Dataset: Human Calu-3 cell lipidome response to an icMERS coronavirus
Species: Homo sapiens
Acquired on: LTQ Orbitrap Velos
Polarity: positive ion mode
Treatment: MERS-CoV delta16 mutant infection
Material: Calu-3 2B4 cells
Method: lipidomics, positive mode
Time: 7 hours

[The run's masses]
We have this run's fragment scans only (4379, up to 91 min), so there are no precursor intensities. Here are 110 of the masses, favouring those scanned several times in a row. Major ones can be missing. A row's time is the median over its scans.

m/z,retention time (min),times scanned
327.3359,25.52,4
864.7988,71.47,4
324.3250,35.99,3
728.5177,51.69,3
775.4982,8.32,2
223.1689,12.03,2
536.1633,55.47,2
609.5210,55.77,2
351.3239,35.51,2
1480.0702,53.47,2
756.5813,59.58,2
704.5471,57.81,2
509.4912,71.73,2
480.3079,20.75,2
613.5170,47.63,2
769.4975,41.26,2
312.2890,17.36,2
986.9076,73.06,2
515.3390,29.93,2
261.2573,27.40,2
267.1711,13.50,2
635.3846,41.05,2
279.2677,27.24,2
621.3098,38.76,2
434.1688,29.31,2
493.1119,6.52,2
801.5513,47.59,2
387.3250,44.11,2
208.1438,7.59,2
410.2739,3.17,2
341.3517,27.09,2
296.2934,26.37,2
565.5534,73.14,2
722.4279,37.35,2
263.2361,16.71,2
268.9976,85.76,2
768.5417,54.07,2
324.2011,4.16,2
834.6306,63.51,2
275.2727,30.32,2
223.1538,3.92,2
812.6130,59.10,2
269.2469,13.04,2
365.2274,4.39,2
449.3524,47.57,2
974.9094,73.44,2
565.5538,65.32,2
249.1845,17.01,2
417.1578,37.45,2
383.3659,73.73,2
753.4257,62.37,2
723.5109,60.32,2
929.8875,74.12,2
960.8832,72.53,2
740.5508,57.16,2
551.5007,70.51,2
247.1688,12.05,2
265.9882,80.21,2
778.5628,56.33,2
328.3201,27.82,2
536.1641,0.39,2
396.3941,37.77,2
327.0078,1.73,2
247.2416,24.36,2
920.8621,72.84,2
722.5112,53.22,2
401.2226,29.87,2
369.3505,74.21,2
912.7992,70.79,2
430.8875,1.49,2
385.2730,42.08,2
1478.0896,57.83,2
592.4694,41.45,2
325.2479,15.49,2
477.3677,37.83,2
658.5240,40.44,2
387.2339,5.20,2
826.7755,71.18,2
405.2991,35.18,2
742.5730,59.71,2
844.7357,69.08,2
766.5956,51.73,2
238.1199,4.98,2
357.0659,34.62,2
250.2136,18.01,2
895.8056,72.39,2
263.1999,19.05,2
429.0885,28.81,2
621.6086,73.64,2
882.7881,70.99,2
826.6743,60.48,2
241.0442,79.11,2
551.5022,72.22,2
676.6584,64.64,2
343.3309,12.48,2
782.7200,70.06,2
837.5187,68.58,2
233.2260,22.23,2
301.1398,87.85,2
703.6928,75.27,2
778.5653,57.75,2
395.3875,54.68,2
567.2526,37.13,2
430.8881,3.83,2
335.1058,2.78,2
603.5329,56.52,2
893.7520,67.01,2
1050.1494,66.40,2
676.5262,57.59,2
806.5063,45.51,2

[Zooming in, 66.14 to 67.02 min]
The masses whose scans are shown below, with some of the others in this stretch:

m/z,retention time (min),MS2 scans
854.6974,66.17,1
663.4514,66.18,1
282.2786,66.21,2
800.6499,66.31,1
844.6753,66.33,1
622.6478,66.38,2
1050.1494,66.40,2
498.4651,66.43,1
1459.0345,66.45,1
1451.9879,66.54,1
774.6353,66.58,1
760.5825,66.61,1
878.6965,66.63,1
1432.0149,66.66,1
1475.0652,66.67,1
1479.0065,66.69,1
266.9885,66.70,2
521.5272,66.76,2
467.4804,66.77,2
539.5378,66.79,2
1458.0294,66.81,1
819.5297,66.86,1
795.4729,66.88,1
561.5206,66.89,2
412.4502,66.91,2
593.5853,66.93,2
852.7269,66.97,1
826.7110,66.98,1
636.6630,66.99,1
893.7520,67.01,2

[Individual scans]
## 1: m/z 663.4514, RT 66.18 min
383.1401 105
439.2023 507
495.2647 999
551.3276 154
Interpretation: Likely Tris(2,4-di-tert-butylphenyl)phosphate, CC(C)(C)c1ccc(OP(=O)(Oc2ccc(C(C)(C)C)cc2C(C)(C)C)Oc2ccc(C(C)(C)C)cc2C(C)(C)C)c(C(C)(C)C)c1 or a close isomer (C42H63O4P, [M+H]+). Estimated probability 0.83. Class: Organic phosphoric acids and derivatives.
Structure candidates for C42H63O4P [M+H]+, most likely first: Tris(2,4-di-tert-butylphenyl)phosphate, CC(C)(C)c1ccc(OP(=O)(Oc2ccc(C(C)(C)C)cc2C(C)(C)C)Oc2ccc(C(C)(C)C)cc2C(C)(C)C)c(C(C)(C)C)c1: 0.43 | tris(3,5-ditert-butylphenyl) phosphate, CC(C)(C)c1cc(OP(=O)(Oc2cc(C(C)(C)C)cc(C(C)(C)C)c2)Oc2cc(C(C)(C)C)cc(C(C)(C)C)c2)cc(C(C)(C)C)c1: 0.03 | none of these: 0.54
Assigned peaks: 551.3276: C34H48O4P+ | 495.2647: C30H40O4P+ | 439.2023: C26H32O4P+ | 383.1401: C22H24O4P+

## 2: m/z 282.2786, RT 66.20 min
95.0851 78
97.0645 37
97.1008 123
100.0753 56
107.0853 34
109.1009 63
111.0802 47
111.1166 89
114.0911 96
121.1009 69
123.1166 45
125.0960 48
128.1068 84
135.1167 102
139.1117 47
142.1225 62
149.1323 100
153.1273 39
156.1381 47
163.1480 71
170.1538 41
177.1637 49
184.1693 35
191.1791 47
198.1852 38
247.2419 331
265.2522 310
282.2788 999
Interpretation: A weak lead: FA 18:1 amide, C18H35NO, [M+H]+. Estimated probability 0.61.
Assigned peaks: 282.2788: C18H36NO+ precursor | 265.2522: C18H33O+ loss of NH3 | 247.2419: C18H31+ loss of H2O + NH3 | 198.1852: C12H24NO+ loss of C6H12 | 184.1693: C11H22NO+ loss of C7H14 | 170.1538: C10H20NO+ | 156.1381: C9H18NO+ | 153.1273: C10H17O+ | 149.1323: C11H17+ | 142.1225: C8H16NO+ | 139.1117: C9H15O+ | 135.1167: C10H15+ | 128.1068: C7H14NO+ | 125.0960: C8H13O+ | 123.1166: C9H15+ | 121.1009: C9H13+ | 114.0911: C6H12NO+ | 111.1166: C8H15+ | 111.0802: C7H11O+ | 109.1009: C8H13+ | 107.0853: C8H11+ | 100.0753: C5H10NO+ | 97.1008: C7H13+ | 97.0645: C6H9O+ | 95.0851: C7H11+

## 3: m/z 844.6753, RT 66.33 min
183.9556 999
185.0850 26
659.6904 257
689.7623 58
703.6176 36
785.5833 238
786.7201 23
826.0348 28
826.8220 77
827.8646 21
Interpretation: Ion formula probably C48H95NO8P+. A better scan would help confirm this. Estimated probability 0.70.

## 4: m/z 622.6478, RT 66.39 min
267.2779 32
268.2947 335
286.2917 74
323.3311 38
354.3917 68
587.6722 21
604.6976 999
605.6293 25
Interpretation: Ion formula C41H84NO2+; adduct and structure open. A better scan would help confirm this. Some main peaks are unassigned, so the spectrum may be mixed.

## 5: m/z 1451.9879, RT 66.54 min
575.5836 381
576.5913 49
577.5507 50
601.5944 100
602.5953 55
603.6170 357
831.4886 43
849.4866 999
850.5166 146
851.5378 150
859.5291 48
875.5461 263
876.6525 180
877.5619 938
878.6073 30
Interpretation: Ion formula probably C79H146NaO17P2+. A better scan would help confirm this. Some main peaks are unassigned, so the spectrum may be mixed.

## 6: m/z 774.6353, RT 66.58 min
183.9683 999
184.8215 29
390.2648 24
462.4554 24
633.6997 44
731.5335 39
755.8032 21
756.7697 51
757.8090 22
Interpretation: Ion formula probably C44H89NO7P+. A better scan would help confirm this. Some main peaks are unassigned, so the spectrum may be mixed.

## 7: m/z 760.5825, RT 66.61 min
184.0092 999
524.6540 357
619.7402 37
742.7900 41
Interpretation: Ion formula probably C42H83NO8P+. A better scan would help confirm this.

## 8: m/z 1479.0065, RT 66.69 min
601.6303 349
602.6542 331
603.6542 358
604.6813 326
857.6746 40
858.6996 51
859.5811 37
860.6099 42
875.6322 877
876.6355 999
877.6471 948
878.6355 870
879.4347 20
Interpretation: Ion formula probably C81H148NaO17P2+. The selected precursor is its M+1 isotope peak.

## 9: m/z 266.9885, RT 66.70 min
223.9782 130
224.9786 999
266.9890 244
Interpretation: Reads as inorganic or metal-containing ion. Estimated probability 0.80.

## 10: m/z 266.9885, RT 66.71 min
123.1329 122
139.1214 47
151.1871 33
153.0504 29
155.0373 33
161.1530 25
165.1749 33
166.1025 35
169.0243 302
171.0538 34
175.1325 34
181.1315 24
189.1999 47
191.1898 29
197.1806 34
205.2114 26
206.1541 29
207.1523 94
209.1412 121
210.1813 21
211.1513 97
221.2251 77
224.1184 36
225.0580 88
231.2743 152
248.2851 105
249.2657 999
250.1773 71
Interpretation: Reads as inorganic or metal-containing ion. A better scan would help confirm this. Estimated probability 0.78.

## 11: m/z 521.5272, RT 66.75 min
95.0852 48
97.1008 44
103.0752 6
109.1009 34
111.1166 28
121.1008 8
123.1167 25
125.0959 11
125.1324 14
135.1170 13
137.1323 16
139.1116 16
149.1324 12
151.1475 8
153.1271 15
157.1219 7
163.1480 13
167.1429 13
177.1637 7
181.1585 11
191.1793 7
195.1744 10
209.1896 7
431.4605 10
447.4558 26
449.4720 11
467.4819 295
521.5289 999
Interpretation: Reads as inorganic or metal-containing ion. A better scan would help confirm this. Estimated probability 0.78.

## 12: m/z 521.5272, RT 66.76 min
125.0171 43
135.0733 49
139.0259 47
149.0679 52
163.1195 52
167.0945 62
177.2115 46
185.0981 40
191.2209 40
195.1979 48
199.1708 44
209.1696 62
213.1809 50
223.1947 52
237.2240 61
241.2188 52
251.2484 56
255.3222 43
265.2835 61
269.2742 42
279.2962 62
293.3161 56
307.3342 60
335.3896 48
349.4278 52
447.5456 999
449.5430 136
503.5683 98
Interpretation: Reads as inorganic or metal-containing ion. A better scan would help confirm this. Estimated probability 0.78.

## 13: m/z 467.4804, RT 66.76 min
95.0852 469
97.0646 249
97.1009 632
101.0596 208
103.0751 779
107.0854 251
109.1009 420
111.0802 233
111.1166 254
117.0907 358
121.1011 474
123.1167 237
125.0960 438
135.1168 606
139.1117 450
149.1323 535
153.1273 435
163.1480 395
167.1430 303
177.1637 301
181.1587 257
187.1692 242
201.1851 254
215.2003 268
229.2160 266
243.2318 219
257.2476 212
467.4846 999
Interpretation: Tentative formulas, best first: C31H63O2+ 0.88. Top candidate: [M+H]+ of C31H62O2. If C31H63O2+: peaks explained: 257.2476 C16H33O2+, 243.2318 C15H31O2+, 229.2160 C14H29O2+, 215.2003 C13H27O2+, 201.1851 C12H25O2+, 187.1692 C11H23O2+, 181.1587 C12H21O+, 177.1637 C13H21+, 167.1430 C11H19O+, 163.1480 C12H19+, 153.1273 C10H17O+, 149.1323 C11H17+, 139.1117 C9H15O+, 135.1168 C10H15+, 125.0960 C8H13O+, 123.1167 C9H15+, 121.1011 C9H13+, 117.0907 C6H13O2+, 111.1166 C8H15+, 111.0802 C7H11O+, 109.1009 C8H13+, 107.0854 C8H11+, 103.0751 C5H11O2+, 101.0596 C5H9O2+, 97.1009 C7H13+, 97.0646 C6H9O+, 95.0852 C7H11+. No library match.

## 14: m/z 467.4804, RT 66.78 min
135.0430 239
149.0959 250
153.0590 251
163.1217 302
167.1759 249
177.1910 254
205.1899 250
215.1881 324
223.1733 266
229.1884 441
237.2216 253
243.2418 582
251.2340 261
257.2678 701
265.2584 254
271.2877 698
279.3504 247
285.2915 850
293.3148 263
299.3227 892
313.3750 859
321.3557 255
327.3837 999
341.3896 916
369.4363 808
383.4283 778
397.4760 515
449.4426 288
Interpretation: Ion formula probably C31H63O2+. A better scan would help confirm this. Some main peaks are unassigned, so the spectrum may be mixed.

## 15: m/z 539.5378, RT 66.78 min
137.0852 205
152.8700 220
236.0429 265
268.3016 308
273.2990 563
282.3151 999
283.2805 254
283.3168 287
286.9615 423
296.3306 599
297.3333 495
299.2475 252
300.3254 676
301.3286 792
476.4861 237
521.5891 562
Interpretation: Ion formula probably C35H71O3+. A better scan would help confirm this.

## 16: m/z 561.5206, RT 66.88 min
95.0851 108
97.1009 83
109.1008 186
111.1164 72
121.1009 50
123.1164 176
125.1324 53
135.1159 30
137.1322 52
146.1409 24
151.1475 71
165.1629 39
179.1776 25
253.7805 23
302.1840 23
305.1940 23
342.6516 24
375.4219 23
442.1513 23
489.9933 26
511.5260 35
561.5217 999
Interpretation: Fragments with one fitting formula: 151.1475 C11H19+, 137.1322 C10H17+, 125.1324 C9H17+, 123.1164 C9H15+, 121.1009 C9H13+, 111.1164 C8H15+, 109.1008 C8H13+, 97.1009 C7H13+, 95.0851 C7H11+. Tentative formulas, best first: C37H69O3+ 0.28. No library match.

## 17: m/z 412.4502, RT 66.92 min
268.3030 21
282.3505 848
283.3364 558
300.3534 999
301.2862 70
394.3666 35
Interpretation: Ion formula probably C27H58NO+. A better scan would help confirm this. Some main peaks are unassigned, so the spectrum may be mixed.

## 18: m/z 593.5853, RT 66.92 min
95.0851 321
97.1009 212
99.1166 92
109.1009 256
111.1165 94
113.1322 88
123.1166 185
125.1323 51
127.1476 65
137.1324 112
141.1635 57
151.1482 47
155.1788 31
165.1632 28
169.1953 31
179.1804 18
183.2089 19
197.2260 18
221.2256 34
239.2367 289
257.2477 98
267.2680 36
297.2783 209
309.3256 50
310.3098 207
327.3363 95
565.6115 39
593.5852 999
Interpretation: Ion formula probably C39H77O3+. A better scan would help confirm this. Estimated probability 0.71.
Assigned peaks: 593.5852: C39H77O3+ precursor | 297.2783: C19H37O2+ | 267.2680: C18H35O+ | 257.2477: C16H33O2+ | 239.2367: C16H31O+ | 221.2256: C16H29+ | 197.2260: C14H29+ | 169.1953: C12H25+ | 165.1632: C12H21+ | 155.1788: C11H23+ | 151.1482: C11H19+ | 141.1635: C10H21+ | 137.1324: C10H17+ | 127.1476: C9H19+ | 125.1323: C9H17+ | 123.1166: C9H15+ | 113.1322: C8H17+ | 111.1165: C8H15+ | 109.1009: C8H13+ | 99.1166: C7H15+ | 97.1009: C7H13+ | 95.0851: C7H11+

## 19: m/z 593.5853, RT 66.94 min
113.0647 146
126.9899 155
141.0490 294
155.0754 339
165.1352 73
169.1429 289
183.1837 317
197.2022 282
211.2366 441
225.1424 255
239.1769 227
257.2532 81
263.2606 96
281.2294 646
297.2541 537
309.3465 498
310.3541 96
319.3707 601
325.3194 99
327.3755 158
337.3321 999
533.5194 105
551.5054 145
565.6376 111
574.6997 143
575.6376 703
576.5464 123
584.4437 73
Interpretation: Ion formula probably C39H77O3+. A better scan would help confirm this.

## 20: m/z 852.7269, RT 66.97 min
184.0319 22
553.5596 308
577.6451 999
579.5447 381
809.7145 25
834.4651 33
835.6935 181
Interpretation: Ion formula C51H98NO8+; adduct and structure open. A better scan would help confirm this.

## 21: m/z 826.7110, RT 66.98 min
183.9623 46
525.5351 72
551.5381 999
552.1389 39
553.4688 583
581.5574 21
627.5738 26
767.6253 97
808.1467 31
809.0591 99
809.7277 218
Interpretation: Ion formula C49H96NO8+; adduct and structure open. Estimated probability 0.96. Class: Glycerolipids. A better scan would help confirm this.
Assigned peaks: 551.5381: C36H71O3+

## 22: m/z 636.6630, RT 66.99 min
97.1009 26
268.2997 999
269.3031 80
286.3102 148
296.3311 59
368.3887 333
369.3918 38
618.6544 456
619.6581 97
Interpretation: Tentatively N-[(2S,3R)-3-hydroxyoctadecan-2-yl]tetracosanamide, CCCCCCCCCCCCCCCCCCCCCCCC(=O)NC(C)C(O)CCCCCCCCCCCCCCC or a related isomer (C42H85NO2, [M+H]+). Estimated probability 0.52.
Assigned peaks: 618.6544: C42H84NO+ loss of H2O | 368.3887: C24H50NO+ | 296.3311: C20H42N+ | 286.3102: C18H40NO+ | 268.2997: C18H38N+

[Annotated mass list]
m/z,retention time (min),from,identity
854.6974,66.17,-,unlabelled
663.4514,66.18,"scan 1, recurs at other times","likely Tris(2,4-di-tert-butylphenyl)phosphate or an isomer, C42H63O4P [M+H]+, usually a lab contaminant (perhaps background, or a peak's tail)"
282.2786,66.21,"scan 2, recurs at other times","tentatively FA 18:1 amide, C18H35NO [M+H]+, usually a lab contaminant (perhaps background, or a peak's tail)"
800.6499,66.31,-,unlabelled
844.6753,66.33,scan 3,tentatively C48H95NO8P+
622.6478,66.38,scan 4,probably C41H84NO2+ (the spectrum may be mixed)
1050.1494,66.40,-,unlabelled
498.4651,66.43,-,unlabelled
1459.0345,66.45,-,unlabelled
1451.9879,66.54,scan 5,tentatively C79H146NaO17P2+ (the spectrum may be mixed)
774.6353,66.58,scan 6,tentatively C44H89NO7P+ (the spectrum may be mixed)
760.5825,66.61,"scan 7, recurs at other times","tentatively C42H83NO8P+ (perhaps background, or a peak's tail)"
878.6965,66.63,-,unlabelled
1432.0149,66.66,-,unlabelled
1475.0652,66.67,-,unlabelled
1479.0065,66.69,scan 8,perhaps an isotope peak of C81H148NaO17P2+
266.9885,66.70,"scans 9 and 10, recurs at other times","probably an inorganic or metal-containing ion (perhaps background, or a peak's tail)"
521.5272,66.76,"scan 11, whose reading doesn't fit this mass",unlabelled
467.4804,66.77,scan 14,tentatively C31H63O2+ (the spectrum may be mixed)
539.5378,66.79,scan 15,tentatively C35H71O3+
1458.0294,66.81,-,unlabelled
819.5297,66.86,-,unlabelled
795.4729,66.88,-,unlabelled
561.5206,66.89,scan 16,unlabelled
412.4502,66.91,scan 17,tentatively C27H58NO+ (the spectrum may be mixed)
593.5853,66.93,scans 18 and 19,tentatively C39H77O3+
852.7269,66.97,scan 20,probably C51H98NO8+
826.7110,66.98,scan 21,probably C49H96NO8+
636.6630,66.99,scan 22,"tentatively N-[(2S,3R)-3-hydroxyoctadecan-2-yl]tetracosanamide or an isomer, C42H85NO2 [M+H]+"
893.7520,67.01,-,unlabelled